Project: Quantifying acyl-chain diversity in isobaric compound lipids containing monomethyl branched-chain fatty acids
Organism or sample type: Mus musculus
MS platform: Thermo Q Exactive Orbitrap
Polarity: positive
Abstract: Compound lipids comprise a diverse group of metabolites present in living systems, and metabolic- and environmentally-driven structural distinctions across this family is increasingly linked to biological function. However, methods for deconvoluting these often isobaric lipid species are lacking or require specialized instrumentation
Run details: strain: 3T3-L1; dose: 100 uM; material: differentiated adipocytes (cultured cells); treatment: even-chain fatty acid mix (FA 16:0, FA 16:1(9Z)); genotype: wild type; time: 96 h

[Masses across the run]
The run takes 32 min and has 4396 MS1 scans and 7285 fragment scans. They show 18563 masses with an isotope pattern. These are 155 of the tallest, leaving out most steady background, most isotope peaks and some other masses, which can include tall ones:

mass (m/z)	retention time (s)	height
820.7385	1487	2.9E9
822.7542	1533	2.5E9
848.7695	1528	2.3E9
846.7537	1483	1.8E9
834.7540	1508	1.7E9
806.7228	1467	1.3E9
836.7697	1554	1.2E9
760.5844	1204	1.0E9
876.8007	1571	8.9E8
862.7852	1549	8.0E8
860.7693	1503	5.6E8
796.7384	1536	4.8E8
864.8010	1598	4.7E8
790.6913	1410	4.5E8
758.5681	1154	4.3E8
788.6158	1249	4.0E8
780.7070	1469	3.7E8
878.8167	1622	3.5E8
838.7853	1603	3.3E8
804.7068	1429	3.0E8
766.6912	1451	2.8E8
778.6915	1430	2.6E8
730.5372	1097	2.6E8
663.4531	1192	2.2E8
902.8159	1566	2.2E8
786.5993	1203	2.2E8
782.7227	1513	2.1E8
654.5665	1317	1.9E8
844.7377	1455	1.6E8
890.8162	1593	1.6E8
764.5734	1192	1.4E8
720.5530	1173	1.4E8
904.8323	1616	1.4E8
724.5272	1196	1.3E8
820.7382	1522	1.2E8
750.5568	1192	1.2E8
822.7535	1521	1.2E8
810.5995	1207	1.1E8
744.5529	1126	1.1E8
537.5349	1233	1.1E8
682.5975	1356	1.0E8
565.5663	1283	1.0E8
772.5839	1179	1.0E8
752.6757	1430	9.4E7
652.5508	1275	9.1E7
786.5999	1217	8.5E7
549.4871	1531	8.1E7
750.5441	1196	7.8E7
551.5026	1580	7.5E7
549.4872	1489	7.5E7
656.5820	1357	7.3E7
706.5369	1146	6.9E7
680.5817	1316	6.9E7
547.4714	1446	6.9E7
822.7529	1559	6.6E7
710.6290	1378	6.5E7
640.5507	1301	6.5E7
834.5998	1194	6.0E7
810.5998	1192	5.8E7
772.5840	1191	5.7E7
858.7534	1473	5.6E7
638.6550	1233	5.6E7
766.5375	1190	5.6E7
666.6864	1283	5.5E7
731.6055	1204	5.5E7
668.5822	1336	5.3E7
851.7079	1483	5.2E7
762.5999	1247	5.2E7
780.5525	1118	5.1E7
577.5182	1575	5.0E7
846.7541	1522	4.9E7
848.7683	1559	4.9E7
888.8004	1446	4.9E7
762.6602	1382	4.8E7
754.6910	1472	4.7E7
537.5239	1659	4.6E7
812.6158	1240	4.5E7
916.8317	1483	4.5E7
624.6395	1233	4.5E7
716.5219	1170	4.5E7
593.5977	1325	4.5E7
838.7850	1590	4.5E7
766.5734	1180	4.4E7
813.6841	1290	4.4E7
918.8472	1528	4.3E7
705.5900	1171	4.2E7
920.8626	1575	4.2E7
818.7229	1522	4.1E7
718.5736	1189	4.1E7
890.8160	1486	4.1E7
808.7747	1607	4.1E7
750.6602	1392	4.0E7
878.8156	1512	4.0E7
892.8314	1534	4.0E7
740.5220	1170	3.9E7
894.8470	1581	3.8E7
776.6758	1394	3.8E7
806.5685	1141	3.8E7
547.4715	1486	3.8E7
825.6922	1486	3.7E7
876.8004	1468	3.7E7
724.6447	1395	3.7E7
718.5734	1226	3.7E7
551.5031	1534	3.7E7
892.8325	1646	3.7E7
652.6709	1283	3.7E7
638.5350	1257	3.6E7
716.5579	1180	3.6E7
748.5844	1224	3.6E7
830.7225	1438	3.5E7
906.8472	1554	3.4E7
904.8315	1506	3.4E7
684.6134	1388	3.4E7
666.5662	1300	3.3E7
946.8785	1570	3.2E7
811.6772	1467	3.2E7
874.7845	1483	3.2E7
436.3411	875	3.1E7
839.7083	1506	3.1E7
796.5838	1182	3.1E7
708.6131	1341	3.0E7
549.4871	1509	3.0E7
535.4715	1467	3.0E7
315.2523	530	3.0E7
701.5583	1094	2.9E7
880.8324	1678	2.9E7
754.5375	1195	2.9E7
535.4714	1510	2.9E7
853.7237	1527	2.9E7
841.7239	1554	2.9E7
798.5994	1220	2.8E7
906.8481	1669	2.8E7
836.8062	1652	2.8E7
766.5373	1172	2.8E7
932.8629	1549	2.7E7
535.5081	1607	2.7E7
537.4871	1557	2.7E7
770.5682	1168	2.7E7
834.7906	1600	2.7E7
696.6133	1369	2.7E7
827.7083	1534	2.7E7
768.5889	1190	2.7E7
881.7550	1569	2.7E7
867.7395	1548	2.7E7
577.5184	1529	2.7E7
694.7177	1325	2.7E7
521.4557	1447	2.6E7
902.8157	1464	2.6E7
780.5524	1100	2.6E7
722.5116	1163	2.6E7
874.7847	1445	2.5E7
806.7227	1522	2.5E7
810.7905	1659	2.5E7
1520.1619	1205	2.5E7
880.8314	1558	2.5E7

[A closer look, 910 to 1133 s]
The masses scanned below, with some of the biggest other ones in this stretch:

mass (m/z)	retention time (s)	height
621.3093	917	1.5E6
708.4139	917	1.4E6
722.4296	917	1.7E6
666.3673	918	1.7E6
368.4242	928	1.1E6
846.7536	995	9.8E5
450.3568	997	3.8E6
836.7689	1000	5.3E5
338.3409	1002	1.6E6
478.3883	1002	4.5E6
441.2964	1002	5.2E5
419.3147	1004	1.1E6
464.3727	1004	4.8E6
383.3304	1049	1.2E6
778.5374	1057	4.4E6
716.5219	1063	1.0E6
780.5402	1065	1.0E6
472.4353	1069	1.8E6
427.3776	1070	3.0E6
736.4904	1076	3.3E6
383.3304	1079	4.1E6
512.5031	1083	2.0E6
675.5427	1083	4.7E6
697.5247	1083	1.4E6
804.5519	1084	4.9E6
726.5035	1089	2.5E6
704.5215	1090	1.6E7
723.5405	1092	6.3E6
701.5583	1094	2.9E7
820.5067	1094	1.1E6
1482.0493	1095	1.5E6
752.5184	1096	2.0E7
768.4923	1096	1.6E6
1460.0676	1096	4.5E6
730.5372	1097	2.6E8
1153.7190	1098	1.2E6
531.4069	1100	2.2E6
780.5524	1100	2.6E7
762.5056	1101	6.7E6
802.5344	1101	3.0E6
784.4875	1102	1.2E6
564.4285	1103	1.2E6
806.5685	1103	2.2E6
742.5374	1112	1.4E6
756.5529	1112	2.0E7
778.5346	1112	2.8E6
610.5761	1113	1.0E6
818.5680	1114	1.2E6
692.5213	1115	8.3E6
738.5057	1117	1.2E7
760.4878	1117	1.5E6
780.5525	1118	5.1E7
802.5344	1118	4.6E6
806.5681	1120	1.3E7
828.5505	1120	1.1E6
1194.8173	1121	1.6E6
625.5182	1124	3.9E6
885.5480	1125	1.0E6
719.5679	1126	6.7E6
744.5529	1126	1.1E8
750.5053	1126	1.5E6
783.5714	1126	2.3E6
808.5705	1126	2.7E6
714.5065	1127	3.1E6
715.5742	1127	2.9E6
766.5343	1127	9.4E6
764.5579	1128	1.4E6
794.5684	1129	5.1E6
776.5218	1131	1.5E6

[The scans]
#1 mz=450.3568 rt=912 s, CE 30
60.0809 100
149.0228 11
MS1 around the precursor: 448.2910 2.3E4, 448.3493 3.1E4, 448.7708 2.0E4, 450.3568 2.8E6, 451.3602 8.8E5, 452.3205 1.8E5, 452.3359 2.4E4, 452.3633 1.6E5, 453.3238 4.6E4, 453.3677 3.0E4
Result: Ion formula C27H48NO4+; adduct and structure open.
Peak assignments: m/z 60.0809 C3H10N+ | m/z 149.0228 C8H5O3+

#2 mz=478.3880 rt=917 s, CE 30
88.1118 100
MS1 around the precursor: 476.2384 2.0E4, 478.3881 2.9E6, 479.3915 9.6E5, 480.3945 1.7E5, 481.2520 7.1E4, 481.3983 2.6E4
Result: Ion formula C29H52NO4+; adduct and structure open. Class: Steroids and steroid derivatives.
Peak assignments: m/z 88.1118 C5H14N+

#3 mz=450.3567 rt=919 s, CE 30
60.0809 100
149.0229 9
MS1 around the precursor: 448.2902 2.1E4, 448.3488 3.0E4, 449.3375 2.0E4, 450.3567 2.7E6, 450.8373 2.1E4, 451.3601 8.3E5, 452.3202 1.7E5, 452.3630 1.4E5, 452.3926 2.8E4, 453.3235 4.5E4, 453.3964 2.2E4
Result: Ion formula C27H48NO4+; adduct and structure open.
Peak assignments: m/z 60.0809 C3H10N+ | m/z 149.0229 C8H5O3+

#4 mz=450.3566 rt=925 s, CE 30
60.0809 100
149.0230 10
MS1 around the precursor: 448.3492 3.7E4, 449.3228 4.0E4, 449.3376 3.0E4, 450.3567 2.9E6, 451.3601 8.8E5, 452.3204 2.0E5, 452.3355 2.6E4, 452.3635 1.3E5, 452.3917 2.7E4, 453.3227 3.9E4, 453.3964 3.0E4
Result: Tentative composition C27H48NO4+.
Peak assignments: m/z 60.0809 C3H10N+ | m/z 149.0230 C8H5O3+

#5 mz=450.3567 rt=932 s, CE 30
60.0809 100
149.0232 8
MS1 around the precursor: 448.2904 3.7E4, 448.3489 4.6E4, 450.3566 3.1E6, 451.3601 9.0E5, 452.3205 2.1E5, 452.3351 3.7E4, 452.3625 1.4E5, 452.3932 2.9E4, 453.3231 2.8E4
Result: Ion formula C27H48NO4+; adduct and structure open.
Peak assignments: m/z 60.0809 C3H10N+ | m/z 149.0232 C8H5O3+

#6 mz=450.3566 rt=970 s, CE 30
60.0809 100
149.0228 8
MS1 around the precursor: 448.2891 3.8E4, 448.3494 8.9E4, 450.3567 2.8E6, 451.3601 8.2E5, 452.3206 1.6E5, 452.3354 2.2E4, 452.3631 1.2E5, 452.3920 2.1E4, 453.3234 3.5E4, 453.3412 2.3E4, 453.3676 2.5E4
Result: Ion formula C27H48NO4+; adduct and structure open.
Peak assignments: m/z 60.0809 C3H10N+ | m/z 149.0228 C8H5O3+

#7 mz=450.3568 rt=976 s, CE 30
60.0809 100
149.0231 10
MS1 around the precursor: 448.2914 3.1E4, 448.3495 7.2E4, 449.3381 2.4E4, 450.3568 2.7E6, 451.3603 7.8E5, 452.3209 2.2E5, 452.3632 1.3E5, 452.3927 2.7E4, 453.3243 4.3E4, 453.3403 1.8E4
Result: Ion formula C27H48NO4+; adduct and structure open.
Peak assignments: m/z 60.0809 C3H10N+ | m/z 149.0231 C8H5O3+

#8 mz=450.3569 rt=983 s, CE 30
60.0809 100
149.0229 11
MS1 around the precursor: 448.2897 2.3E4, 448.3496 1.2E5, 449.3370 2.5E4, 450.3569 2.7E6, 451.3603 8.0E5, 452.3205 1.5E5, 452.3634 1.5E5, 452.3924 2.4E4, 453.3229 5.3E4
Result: Ion formula C27H48NO4+; adduct and structure open.
Peak assignments: m/z 60.0809 C3H10N+ | m/z 149.0229 C8H5O3+

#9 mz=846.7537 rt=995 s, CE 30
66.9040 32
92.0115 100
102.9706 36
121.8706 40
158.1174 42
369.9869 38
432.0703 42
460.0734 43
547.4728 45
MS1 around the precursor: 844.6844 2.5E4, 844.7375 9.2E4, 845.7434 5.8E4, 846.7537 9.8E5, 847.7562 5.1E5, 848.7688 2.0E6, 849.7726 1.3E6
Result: Tentative composition C53H100NO6+.

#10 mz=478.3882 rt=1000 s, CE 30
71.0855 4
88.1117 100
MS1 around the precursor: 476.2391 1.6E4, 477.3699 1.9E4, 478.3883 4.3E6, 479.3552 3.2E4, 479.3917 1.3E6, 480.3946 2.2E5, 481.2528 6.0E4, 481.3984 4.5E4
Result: Tentative composition C29H52NO4+.
Peak assignments: m/z 88.1117 C5H14N+

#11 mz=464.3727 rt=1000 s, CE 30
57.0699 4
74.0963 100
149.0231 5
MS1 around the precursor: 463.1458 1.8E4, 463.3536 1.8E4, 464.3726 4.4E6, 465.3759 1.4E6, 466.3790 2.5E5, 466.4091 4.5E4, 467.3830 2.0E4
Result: Tentative composition C28H50NO4+.
Peak assignments: m/z 57.0699 C4H9+ | m/z 74.0963 C4H12N+ | m/z 149.0231 C8H5O3+

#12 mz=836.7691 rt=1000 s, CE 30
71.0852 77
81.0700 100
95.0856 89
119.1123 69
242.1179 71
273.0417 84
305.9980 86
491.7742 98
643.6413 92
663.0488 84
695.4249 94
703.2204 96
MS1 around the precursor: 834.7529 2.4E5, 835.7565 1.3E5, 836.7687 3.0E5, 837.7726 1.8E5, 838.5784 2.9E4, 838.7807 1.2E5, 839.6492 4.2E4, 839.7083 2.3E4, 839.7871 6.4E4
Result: Tentative composition C52H102NO6+. Much of the strong signal is not assigned to this ion.

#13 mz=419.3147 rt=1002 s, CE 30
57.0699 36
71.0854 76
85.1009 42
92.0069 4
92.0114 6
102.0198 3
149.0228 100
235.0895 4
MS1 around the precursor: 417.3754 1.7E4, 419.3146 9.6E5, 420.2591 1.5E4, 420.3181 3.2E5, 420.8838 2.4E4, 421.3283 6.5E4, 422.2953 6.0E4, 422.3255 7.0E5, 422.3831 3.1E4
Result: Likely formula C26H42O4 ([M+H]+, ion C26H43O4+). Class: Benzene and substituted derivatives.
Peak assignments: m/z 57.0699 C4H9+ | m/z 71.0854 C5H11+ | m/z 85.1009 C6H13+ | m/z 149.0228 C8H5O3+

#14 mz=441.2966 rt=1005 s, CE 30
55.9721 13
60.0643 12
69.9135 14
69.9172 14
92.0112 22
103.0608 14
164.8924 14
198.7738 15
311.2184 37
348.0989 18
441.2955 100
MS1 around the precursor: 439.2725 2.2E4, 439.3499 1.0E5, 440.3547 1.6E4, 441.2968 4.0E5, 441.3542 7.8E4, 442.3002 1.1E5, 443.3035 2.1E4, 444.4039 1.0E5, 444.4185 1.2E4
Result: Tentative composition C26H42NaO4+. Another ion of the same compound would help confirm this.

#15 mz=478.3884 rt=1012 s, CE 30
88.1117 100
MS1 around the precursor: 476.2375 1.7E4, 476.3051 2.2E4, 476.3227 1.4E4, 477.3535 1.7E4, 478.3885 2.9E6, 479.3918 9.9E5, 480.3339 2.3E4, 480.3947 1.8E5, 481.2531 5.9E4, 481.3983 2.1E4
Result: Tentative composition C29H52NO4+.
Peak assignments: m/z 88.1117 C5H14N+

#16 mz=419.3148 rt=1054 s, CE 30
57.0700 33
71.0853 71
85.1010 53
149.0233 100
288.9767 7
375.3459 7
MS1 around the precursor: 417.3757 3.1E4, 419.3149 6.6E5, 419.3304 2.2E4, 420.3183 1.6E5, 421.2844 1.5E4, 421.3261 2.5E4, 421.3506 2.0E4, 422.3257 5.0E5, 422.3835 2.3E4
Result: Likely formula C26H42O4 ([M+H]+, ion C26H43O4+). Class: Benzene and substituted derivatives.
Peak assignments: m/z 57.0700 C4H9+ | m/z 71.0853 C5H11+ | m/z 85.1010 C6H13+ | m/z 149.0233 C8H5O3+

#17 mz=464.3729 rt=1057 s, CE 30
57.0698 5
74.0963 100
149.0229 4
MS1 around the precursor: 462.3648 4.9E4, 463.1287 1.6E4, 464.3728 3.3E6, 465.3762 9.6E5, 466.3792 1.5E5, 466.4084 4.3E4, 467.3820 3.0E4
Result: Tentative composition C28H50NO4+.
Peak assignments: m/z 57.0698 C4H9+ | m/z 74.0963 C4H12N+ | m/z 149.0229 C8H5O3+

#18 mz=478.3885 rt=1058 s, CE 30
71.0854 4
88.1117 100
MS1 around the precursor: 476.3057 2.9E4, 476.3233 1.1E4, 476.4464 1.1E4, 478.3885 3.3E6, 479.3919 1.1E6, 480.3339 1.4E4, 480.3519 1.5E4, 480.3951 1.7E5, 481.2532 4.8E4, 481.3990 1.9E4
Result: Tentative composition C29H52NO4+.
Peak assignments: m/z 88.1117 C5H14N+

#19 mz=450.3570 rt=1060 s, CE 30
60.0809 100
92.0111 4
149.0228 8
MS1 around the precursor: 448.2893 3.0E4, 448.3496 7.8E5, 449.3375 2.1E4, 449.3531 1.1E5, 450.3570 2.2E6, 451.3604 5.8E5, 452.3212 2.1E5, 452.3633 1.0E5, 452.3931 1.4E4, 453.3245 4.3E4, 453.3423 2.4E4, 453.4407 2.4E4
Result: Ion formula C27H48NO4+; adduct and structure open. A better scan would help confirm this.
Peak assignments: m/z 60.0809 C3H10N+ | m/z 149.0228 C8H5O3+

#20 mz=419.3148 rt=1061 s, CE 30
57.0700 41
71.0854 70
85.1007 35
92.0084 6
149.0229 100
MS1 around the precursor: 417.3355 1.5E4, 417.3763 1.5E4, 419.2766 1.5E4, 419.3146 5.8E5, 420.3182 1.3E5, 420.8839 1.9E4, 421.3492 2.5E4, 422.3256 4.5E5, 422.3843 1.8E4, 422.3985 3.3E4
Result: Likely formula C26H42O4 ([M+H]+, ion C26H43O4+). Class: Benzene and substituted derivatives.
Peak assignments: m/z 57.0700 C4H9+ | m/z 71.0854 C5H11+ | m/z 85.1007 C6H13+ | m/z 149.0229 C8H5O3+

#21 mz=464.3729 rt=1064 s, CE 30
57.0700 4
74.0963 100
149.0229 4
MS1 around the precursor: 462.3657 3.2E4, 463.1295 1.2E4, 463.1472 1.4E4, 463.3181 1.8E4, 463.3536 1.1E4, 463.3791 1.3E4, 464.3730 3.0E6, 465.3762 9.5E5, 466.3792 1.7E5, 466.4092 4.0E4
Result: Tentative composition C28H50NO4+.
Peak assignments: m/z 74.0963 C4H12N+ | m/z 149.0229 C8H5O3+

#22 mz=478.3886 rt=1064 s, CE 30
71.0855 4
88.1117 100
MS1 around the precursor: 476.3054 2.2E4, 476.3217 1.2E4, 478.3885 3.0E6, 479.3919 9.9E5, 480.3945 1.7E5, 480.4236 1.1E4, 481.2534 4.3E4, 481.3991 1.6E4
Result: Tentative composition C29H52NO4+.
Peak assignments: m/z 88.1117 C5H14N+

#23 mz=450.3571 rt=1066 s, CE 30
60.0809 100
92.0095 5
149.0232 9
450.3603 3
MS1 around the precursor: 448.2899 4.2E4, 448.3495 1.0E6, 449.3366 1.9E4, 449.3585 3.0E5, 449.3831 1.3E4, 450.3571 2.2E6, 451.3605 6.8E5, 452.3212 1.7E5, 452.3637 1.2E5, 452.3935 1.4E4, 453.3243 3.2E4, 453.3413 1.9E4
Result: Ion formula C27H48NO4+; adduct and structure open.
Peak assignments: m/z 60.0809 C3H10N+ | m/z 149.0232 C8H5O3+ | m/z 450.3603 C27H48NO4+ (precursor)

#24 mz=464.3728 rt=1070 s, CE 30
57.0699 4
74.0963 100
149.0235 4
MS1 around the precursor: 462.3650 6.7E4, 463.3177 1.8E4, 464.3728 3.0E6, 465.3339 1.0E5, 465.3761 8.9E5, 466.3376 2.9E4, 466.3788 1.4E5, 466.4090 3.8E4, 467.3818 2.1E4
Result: Tentative composition C28H50NO4+.
Peak assignments: m/z 57.0699 C4H9+ | m/z 74.0963 C4H12N+

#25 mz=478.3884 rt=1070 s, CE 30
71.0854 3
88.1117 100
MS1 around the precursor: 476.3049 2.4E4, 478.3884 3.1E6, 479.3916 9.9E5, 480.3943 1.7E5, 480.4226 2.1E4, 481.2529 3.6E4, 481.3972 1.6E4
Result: Tentative composition C29H52NO4+.
Peak assignments: m/z 88.1117 C5H14N+

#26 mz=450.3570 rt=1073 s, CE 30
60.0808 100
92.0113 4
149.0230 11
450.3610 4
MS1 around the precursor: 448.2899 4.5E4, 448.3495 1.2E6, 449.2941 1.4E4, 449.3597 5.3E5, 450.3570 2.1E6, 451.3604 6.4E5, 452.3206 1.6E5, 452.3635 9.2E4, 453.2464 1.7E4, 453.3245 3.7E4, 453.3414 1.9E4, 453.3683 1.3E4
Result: Ion formula C27H48NO4+; adduct and structure open.
Peak assignments: m/z 60.0808 C3H10N+ | m/z 149.0230 C8H5O3+ | m/z 450.3610 C27H48NO4+ (precursor)

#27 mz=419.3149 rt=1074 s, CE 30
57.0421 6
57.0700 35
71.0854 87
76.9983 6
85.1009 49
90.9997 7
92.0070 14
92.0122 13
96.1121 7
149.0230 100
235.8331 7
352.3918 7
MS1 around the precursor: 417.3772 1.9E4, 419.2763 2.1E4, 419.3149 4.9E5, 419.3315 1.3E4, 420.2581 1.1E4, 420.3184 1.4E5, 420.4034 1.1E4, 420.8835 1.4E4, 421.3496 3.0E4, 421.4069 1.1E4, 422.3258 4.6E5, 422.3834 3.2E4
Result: Likely formula C26H42O4 ([M+H]+, ion C26H43O4+). Class: Benzene and substituted derivatives.
Peak assignments: m/z 57.0700 C4H9+ | m/z 71.0854 C5H11+ | m/z 85.1009 C6H13+ | m/z 149.0230 C8H5O3+

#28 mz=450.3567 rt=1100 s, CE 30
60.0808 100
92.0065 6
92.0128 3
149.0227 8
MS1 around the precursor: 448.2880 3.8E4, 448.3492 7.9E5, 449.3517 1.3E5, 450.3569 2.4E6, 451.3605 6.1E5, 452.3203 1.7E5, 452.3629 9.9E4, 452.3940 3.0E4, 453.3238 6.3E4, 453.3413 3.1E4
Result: Ion formula C27H48NO4+; adduct and structure open.
Peak assignments: m/z 60.0808 C3H10N+ | m/z 149.0227 C8H5O3+

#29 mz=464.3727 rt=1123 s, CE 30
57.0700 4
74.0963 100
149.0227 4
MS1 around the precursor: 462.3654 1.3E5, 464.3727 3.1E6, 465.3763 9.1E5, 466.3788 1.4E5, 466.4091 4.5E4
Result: Tentative composition C28H50NO4+.
Peak assignments: m/z 74.0963 C4H12N+

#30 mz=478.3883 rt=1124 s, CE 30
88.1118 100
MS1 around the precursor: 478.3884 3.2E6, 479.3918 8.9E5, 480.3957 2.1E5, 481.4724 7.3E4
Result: Tentative composition C29H52NO4+.
Peak assignments: m/z 88.1118 C5H14N+

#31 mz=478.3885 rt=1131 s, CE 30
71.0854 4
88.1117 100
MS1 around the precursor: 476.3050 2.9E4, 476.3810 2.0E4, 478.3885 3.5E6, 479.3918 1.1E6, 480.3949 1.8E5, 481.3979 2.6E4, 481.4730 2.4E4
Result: Ion formula C29H52NO4+; adduct and structure open. Class: Steroids and steroid derivatives.
Peak assignments: m/z 71.0854 C5H11+ | m/z 88.1117 C5H14N+

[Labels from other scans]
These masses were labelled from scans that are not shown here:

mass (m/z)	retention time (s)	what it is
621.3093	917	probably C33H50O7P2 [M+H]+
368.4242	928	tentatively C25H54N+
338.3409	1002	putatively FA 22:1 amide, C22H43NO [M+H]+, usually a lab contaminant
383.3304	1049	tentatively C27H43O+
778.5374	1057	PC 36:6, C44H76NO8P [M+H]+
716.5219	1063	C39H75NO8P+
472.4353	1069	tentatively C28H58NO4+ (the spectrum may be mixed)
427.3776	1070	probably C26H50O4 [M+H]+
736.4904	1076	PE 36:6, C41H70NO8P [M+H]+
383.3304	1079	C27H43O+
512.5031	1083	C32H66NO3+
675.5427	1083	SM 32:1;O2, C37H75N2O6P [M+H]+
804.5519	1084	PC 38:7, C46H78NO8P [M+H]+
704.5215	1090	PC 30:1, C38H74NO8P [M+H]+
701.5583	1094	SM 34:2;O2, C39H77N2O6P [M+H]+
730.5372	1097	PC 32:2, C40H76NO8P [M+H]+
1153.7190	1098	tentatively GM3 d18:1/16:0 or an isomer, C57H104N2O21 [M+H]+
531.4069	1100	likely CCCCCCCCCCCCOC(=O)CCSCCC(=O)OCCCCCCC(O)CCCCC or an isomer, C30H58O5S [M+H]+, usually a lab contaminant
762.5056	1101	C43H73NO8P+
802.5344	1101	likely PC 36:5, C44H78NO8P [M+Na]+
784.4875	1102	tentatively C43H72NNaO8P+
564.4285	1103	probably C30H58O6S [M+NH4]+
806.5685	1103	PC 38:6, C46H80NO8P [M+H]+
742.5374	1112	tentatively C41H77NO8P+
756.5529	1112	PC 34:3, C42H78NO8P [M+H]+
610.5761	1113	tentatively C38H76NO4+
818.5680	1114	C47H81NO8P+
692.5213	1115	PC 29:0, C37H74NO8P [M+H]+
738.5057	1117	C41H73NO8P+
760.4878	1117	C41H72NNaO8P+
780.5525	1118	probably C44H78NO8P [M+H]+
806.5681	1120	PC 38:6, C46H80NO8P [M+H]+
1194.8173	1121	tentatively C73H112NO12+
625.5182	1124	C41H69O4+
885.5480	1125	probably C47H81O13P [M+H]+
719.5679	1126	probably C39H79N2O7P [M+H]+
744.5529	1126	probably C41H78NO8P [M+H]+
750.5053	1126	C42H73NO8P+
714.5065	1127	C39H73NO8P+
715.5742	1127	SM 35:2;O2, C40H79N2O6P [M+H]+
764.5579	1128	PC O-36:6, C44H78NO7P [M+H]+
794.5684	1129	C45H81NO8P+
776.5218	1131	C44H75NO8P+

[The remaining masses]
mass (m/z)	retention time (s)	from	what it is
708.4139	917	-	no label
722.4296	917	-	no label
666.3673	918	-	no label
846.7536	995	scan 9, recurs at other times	tentatively C53H100NO6+ (perhaps background, or a peak's tail)
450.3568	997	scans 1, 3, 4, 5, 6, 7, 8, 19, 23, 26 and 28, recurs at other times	C27H48NO4+ (perhaps background, or a peak's tail)
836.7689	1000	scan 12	tentatively C52H102NO6+ (the spectrum may be mixed)
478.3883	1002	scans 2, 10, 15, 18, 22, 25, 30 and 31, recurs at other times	C29H52NO4+ (perhaps background, or a peak's tail)
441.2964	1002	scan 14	tentatively C26H42NaO4+
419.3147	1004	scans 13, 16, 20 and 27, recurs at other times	probably C26H42O4 [M+H]+ (perhaps background, or a peak's tail)
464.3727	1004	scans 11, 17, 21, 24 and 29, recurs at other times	tentatively C28H50NO4+ (perhaps background, or a peak's tail)
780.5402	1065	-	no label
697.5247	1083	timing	probably [M+Na]+ of the molecule that gives 675.5427 (SM 32:1;O2)
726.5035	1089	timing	probably [M+Na]+ of the molecule that gives 704.5215 (PC 30:1)
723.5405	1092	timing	probably [M+Na]+ of the molecule that gives 701.5583 (SM 34:2;O2)
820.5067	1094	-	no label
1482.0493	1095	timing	probably [2M+Na]+ of the molecule that gives 730.5372 (PC 32:2)
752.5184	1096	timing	probably [M+Na]+ of the molecule that gives 730.5372 (PC 32:2)
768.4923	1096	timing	probably [M+K]+ of the molecule that gives 730.5372 (PC 32:2)
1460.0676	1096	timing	probably [2M+H]+ of the molecule that gives 730.5372 (PC 32:2)
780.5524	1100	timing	probably [M+H]+ of the molecule that gives 802.5344 (likely PC 36:5)
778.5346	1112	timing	probably [M+Na]+ of the molecule that gives 756.5529 (PC 34:3)
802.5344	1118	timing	probably [M+Na]+ of the molecule that gives 780.5525 (C44H78NO8P)
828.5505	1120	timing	probably [M+Na]+ of the molecule that gives 806.5681 (PC 38:6)
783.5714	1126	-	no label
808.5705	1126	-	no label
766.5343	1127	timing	probably [M+Na]+ of the molecule that gives 744.5529 (C41H78NO8P)

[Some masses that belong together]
- At 1083 s, 2 masses probably come from one molecule, SM 32:1;O2 (C37H75N2O6P): 675.5427 [M+H]+ and 697.5247 [M+Na]+.
- At 1090 s, 2 masses probably come from one molecule, PC 30:1 (C38H74NO8P): 704.5215 [M+H]+ and 726.5035 [M+Na]+.
- At 1094 s, 2 masses probably come from one molecule, SM 34:2;O2 (C39H77N2O6P): 701.5583 [M+H]+ and 723.5405 [M+Na]+.
- At 1097 s, 5 masses probably come from one molecule, PC 32:2 (C40H76NO8P): 730.5372 [M+H]+, 752.5184 [M+Na]+, 768.4923 [M+K]+, 1460.0676 [2M+H]+ and 1482.0493 [2M+Na]+.
- At 1101 s, 2 masses probably come from one molecule, likely PC 36:5 (C44H78NO8P): 802.5344 [M+Na]+ and 780.5524 [M+H]+.
- At 1112 s, 2 masses probably come from one molecule, PC 34:3 (C42H78NO8P): 756.5529 [M+H]+ and 778.5346 [M+Na]+.
- At 1118 s, 2 masses probably come from one molecule, C44H78NO8P: 780.5525 [M+H]+ and 802.5344 [M+Na]+.
- At 1120 s, 2 masses probably come from one molecule, PC 38:6 (C46H80NO8P): 806.5681 [M+H]+ and 828.5505 [M+Na]+.
- At 1126 s, 2 masses probably come from one molecule, C41H78NO8P: 744.5529 [M+H]+ and 766.5343 [M+Na]+.